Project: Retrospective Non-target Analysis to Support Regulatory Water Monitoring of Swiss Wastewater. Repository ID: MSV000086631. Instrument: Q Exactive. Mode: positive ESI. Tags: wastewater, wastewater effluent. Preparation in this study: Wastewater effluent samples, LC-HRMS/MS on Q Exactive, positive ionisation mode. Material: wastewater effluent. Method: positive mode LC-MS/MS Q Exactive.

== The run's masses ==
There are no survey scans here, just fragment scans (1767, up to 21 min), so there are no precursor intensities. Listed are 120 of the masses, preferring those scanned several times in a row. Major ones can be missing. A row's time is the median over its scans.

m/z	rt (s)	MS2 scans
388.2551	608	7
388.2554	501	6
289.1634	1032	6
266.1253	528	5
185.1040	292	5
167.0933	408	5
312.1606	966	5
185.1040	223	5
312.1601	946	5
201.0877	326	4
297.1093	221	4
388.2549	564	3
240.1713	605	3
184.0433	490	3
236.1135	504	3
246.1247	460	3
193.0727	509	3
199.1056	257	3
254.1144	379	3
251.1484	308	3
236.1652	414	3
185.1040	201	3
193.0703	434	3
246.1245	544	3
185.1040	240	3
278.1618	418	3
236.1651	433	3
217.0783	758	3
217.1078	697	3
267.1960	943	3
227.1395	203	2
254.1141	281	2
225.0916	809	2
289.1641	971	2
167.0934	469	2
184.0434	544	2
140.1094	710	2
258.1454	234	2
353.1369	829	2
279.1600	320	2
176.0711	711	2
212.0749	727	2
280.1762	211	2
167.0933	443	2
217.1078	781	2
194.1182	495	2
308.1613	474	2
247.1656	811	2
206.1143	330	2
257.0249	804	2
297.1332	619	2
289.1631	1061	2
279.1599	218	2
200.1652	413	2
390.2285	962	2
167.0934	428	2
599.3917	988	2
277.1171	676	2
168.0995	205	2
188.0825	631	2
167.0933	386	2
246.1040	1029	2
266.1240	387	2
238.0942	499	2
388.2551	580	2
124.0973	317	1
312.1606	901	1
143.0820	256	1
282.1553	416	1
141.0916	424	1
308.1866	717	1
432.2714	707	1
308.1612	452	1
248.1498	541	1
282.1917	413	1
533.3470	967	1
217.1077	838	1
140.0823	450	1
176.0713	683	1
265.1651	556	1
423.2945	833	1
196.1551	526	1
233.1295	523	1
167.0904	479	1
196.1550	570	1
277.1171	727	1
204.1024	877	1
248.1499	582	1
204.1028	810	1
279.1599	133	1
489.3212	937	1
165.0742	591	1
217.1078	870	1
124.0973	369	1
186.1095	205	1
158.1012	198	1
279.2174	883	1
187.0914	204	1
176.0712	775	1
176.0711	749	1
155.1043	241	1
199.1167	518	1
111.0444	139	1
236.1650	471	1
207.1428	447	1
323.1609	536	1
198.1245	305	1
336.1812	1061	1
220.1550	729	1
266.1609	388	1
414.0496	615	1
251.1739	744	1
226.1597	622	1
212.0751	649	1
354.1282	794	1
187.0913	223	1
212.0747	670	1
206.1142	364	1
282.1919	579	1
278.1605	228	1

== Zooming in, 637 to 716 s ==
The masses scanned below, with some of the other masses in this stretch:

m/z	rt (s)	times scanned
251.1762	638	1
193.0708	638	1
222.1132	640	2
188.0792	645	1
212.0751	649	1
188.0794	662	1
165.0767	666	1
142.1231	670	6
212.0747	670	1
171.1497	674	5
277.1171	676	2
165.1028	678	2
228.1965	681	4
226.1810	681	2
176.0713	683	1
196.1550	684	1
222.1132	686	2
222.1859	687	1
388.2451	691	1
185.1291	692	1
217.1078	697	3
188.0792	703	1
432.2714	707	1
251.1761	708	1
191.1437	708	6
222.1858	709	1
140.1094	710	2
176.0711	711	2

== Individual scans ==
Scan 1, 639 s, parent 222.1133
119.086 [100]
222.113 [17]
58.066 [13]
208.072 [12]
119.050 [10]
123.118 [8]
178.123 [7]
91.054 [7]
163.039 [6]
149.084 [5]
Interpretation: C12H16NO3+; most likely C12H15NO3 as [M+H]+. No structure assigned. Confidence 0.77.
Fragment ions: 58.066 C3H8N+ | 91.054 C7H7+ | 119.050 C8H7O+ | 119.086 C9H11+ | 123.118 C9H15+ | 163.039 C9H7O3+ | 178.123 C11H16NO+ | 222.113 C12H16NO3+ precursor

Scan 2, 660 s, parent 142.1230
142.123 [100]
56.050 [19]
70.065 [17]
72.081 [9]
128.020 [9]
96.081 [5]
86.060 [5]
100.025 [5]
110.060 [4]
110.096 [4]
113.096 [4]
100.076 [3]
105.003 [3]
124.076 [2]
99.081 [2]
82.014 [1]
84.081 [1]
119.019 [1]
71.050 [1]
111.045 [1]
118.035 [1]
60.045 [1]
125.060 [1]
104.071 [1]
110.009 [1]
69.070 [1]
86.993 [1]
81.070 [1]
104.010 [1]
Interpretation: The ion is C8H16NO+. Confidence 1.00.
Fragment ions: 56.050 C3H6N+ | 60.045 C2H6NO+ | 69.070 C5H9+ | 70.065 C4H8N+ | 71.050 C4H7O+ | 72.081 C4H10N+ | 81.070 C6H9+ | 84.081 C5H10N+ | 86.060 C4H8NO+ | 96.081 C6H10N+ | 99.081 C6H11O+ | 100.076 C5H10NO+ | 110.096 C7H12N+ | 113.096 C7H13O+ | 142.123 C8H16NO+ precursor

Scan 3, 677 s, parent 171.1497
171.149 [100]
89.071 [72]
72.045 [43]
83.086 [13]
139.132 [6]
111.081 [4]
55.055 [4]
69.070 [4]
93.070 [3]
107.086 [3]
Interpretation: [M+H]+ of C9H18N2O; best candidate, uncertain: 3-Cyclohexyl-1,1-dimethylurea, CN(C)C(=O)NC1CCCCC1. Confidence 0.64.
Chance of each structure for C9H18N2O [M+H]+: 3-Cyclohexyl-1,1-dimethylurea, CN(C)C(=O)NC1CCCCC1, p=64% | none of these, p=36%
Fragment ions: 55.055 C4H7+ | 69.070 C5H9+ | 72.045 C3H6NO+ | 83.086 C6H11+ | 89.071 C3H9N2O+ | 93.070 C7H9+ | 107.086 C8H11+ | 111.081 C7H11O+ | 171.149 C9H19N2O+ precursor

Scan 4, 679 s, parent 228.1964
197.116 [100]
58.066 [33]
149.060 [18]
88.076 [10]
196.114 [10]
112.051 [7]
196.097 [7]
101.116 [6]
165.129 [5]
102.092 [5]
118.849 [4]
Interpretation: Ion formula probably C13H26NO2+.

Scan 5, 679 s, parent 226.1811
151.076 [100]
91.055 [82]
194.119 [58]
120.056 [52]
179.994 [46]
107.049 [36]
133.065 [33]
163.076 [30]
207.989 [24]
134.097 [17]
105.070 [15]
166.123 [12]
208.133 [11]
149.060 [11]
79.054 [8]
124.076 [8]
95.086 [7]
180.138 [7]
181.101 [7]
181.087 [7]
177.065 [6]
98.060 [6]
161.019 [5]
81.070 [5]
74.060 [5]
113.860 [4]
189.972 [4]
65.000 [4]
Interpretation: Ion formula probably C13H24NO2+. This spectrum alone may not be enough to confirm it.

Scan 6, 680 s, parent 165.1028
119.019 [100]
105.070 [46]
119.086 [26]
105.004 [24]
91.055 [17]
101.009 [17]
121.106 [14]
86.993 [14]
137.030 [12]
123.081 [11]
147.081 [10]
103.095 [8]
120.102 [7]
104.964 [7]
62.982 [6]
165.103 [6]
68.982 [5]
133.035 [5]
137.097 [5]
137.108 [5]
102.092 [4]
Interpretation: The ion is C9H13N2O+. This scan alone may not settle the call.

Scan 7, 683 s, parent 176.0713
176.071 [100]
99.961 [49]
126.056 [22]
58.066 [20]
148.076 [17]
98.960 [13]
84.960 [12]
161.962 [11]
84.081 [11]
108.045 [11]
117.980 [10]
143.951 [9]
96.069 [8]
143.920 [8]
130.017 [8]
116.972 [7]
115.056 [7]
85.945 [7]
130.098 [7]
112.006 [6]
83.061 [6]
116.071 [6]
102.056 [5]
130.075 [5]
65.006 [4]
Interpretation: Ion formula probably C10H10NO2+. This spectrum alone may not be enough to confirm it.

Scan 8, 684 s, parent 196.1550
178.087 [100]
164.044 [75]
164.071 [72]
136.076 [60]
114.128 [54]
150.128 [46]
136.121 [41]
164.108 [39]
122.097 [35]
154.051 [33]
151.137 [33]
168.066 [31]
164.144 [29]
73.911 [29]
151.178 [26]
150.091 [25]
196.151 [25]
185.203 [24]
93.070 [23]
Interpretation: Formula: undetermined. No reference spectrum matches.

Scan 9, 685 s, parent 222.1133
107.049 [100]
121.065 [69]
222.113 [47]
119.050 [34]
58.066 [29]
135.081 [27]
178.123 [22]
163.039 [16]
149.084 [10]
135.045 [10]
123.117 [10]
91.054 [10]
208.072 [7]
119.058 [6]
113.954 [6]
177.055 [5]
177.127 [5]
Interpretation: C12H16NO3+; most likely C12H15NO3 as [M+H]+. No structure assigned. Confidence 0.76.
Fragment ions: 58.066 C3H8N+ | 91.054 C7H7+ | 107.049 C7H7O+ | 119.050 C8H7O+ | 121.065 C8H9O+ | 123.117 C9H15+ | 135.045 C8H7O2+ | 135.081 C9H11O+ | 149.084 C9H11NO+• | 163.039 C9H7O3+ | 177.055 C10H9O3+ | 178.123 C11H16NO+ | 222.113 C12H16NO3+ precursor

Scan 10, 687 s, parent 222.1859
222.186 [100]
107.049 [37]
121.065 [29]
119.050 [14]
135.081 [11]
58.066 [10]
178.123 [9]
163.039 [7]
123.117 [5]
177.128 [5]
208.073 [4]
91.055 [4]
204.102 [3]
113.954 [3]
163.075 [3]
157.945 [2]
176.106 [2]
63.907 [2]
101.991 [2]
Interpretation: Likely Tapentadol, CCC(c1cccc(O)c1)C(C)CN(C)C (C14H23NO, [M+H]+). Confidence 0.85.
Chance of each structure for C14H23NO [M+H]+: Tapentadol, CCC(c1cccc(O)c1)C(C)CN(C)C, p=85% | none of these, p=15%
Fragment ions: 58.066 C3H8N+ dimethyliminium | 91.055 C7H7+ benzyl/tropylium | 107.049 C7H7O+ | 119.050 C8H7O+ | 121.065 C8H9O+ | 123.117 C9H15+ | 135.081 C9H11O+ | 177.128 C12H17O+ | 178.123 C11H16NO+ | 222.186 C14H24NO+ precursor

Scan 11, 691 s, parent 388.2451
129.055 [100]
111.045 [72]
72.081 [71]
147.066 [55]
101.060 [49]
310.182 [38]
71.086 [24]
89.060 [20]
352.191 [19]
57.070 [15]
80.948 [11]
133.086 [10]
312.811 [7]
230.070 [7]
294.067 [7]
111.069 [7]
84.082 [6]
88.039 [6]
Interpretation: Ranked ion formulas (unconfirmed): C18H34N3O6+, score 0.77. If right, neutral C18H33N3O6, [M+H]+. Under C18H34N3O6+: fragment formulas: 147.066 C6H11O4+, 133.086 C6H13O3+, 129.055 C6H9O3+, 111.045 C6H7O2+, 101.060 C5H9O2+, 89.060 C4H9O2+, 88.039 C3H6NO2+, 84.082 C5H10N+, 72.081 C4H10N+, 71.086 C5H11+, 57.070 C4H9+. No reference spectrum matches.

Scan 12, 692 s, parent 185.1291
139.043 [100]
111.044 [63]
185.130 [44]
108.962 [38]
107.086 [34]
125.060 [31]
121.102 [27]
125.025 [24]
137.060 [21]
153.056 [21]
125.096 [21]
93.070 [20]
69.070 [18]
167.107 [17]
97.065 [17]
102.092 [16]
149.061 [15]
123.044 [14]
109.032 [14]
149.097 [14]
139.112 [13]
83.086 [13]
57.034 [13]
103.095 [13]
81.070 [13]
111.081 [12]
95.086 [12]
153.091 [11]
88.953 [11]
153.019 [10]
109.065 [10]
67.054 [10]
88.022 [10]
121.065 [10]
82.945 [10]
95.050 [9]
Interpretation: Ion formula probably C9H17N2O2+. This scan alone may not settle the call.

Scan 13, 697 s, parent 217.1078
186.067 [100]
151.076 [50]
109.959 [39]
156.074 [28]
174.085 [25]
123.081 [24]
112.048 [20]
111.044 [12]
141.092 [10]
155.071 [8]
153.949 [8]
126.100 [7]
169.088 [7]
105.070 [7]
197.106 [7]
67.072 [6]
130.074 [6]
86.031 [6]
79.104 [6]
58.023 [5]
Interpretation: Small ions: 155.071 C8H11O3+, 151.076 C9H11O2+, 141.092 C8H13O2+, 123.081 C8H11O+, 111.044 C6H7O2+. Formula: undetermined. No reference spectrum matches.

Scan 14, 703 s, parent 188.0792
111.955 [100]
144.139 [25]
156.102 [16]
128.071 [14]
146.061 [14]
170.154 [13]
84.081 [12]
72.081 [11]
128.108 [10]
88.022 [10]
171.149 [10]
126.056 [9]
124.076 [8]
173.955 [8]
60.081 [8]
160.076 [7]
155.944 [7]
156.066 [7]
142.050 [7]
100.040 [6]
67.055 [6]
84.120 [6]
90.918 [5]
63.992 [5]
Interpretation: Small ions: 156.066 C7H10NO3+, 142.050 C6H8NO3+, 128.071 C6H10NO2+, 124.076 C7H10NO+, 84.081 C5H10N+, 72.081 C4H10N+, 67.055 C5H7+. Formula: undetermined. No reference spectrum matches.

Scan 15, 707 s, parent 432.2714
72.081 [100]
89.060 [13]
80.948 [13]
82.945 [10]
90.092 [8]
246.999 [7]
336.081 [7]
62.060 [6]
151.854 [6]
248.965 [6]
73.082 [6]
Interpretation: Small ions: 90.092 C4H12NO+, 89.060 C4H9O2+, 72.081 C4H10N+, 62.060 C2H8NO+. Ranked ion formulas (unconfirmed): C20H38N3O7+, score 0.23. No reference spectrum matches.

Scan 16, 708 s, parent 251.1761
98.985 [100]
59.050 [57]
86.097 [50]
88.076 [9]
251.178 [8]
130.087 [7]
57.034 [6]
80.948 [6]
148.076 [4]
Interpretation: Ion formula probably C14H23N2O2+. Confidence 0.62.
Fragment ions: 57.034 C3H5O+ | 59.050 C3H7O+ | 86.097 C5H12N+ | 88.076 C4H10NO+ | 130.087 C6H12NO2+ | 148.076 C9H10NO+ | 251.178 C14H23N2O2+ precursor

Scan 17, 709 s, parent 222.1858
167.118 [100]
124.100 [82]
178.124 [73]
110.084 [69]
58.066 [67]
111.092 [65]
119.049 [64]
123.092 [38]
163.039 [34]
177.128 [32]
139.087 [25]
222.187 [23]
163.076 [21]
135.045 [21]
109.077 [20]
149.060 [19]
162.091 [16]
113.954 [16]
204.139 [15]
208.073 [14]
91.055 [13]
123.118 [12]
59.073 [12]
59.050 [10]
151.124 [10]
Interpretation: C14H24NO+; most likely C14H23NO as [M+H]+. No structure assigned. Some main peaks are unassigned, so the spectrum may be mixed.

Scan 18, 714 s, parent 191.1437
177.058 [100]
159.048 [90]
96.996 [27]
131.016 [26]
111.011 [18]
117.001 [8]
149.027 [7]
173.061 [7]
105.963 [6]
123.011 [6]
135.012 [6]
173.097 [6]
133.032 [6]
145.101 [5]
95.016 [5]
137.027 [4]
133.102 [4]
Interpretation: Ion formula probably C13H19O+. Some main peaks are unassigned, so the spectrum may be mixed.

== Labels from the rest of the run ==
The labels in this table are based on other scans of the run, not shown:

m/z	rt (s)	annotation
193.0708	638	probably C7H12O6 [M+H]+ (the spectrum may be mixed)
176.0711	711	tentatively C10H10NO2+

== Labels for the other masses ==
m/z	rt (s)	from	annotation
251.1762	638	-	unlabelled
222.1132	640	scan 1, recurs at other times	probably C12H15NO3 [M+H]+ (perhaps background, or a peak's tail)
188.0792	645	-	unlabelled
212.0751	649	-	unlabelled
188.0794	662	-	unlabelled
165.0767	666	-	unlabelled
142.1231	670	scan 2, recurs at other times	C8H16NO+ (perhaps background, or a peak's tail)
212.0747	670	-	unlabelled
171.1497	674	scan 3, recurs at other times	tentatively 3-Cyclohexyl-1,1-dimethylurea, C9H18N2O [M+H]+ (perhaps background, or a peak's tail)
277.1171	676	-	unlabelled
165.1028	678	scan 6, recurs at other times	probably C9H13N2O+ (perhaps background, or a peak's tail)
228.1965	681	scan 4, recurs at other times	tentatively C13H26NO2+ (perhaps background, or a peak's tail)
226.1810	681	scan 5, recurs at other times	tentatively C13H24NO2+ (perhaps background, or a peak's tail)
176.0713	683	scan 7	tentatively C10H10NO2+
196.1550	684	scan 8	unlabelled
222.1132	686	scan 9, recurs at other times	probably C12H15NO3 [M+H]+ (perhaps background, or a peak's tail)
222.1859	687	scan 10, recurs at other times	likely Tapentadol, C14H23NO [M+H]+ (perhaps background, or a peak's tail)
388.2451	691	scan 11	unlabelled
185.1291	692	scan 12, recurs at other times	tentatively C9H17N2O2+ (perhaps background, or a peak's tail)
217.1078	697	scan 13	unlabelled
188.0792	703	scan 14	unlabelled
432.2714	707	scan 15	unlabelled
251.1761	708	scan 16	tentatively C14H23N2O2+
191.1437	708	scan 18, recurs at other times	tentatively C13H19O+ (the spectrum may be mixed) (perhaps background, or a peak's tail)
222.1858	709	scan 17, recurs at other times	probably C14H23NO [M+H]+ (the spectrum may be mixed) (perhaps background, or a peak's tail)
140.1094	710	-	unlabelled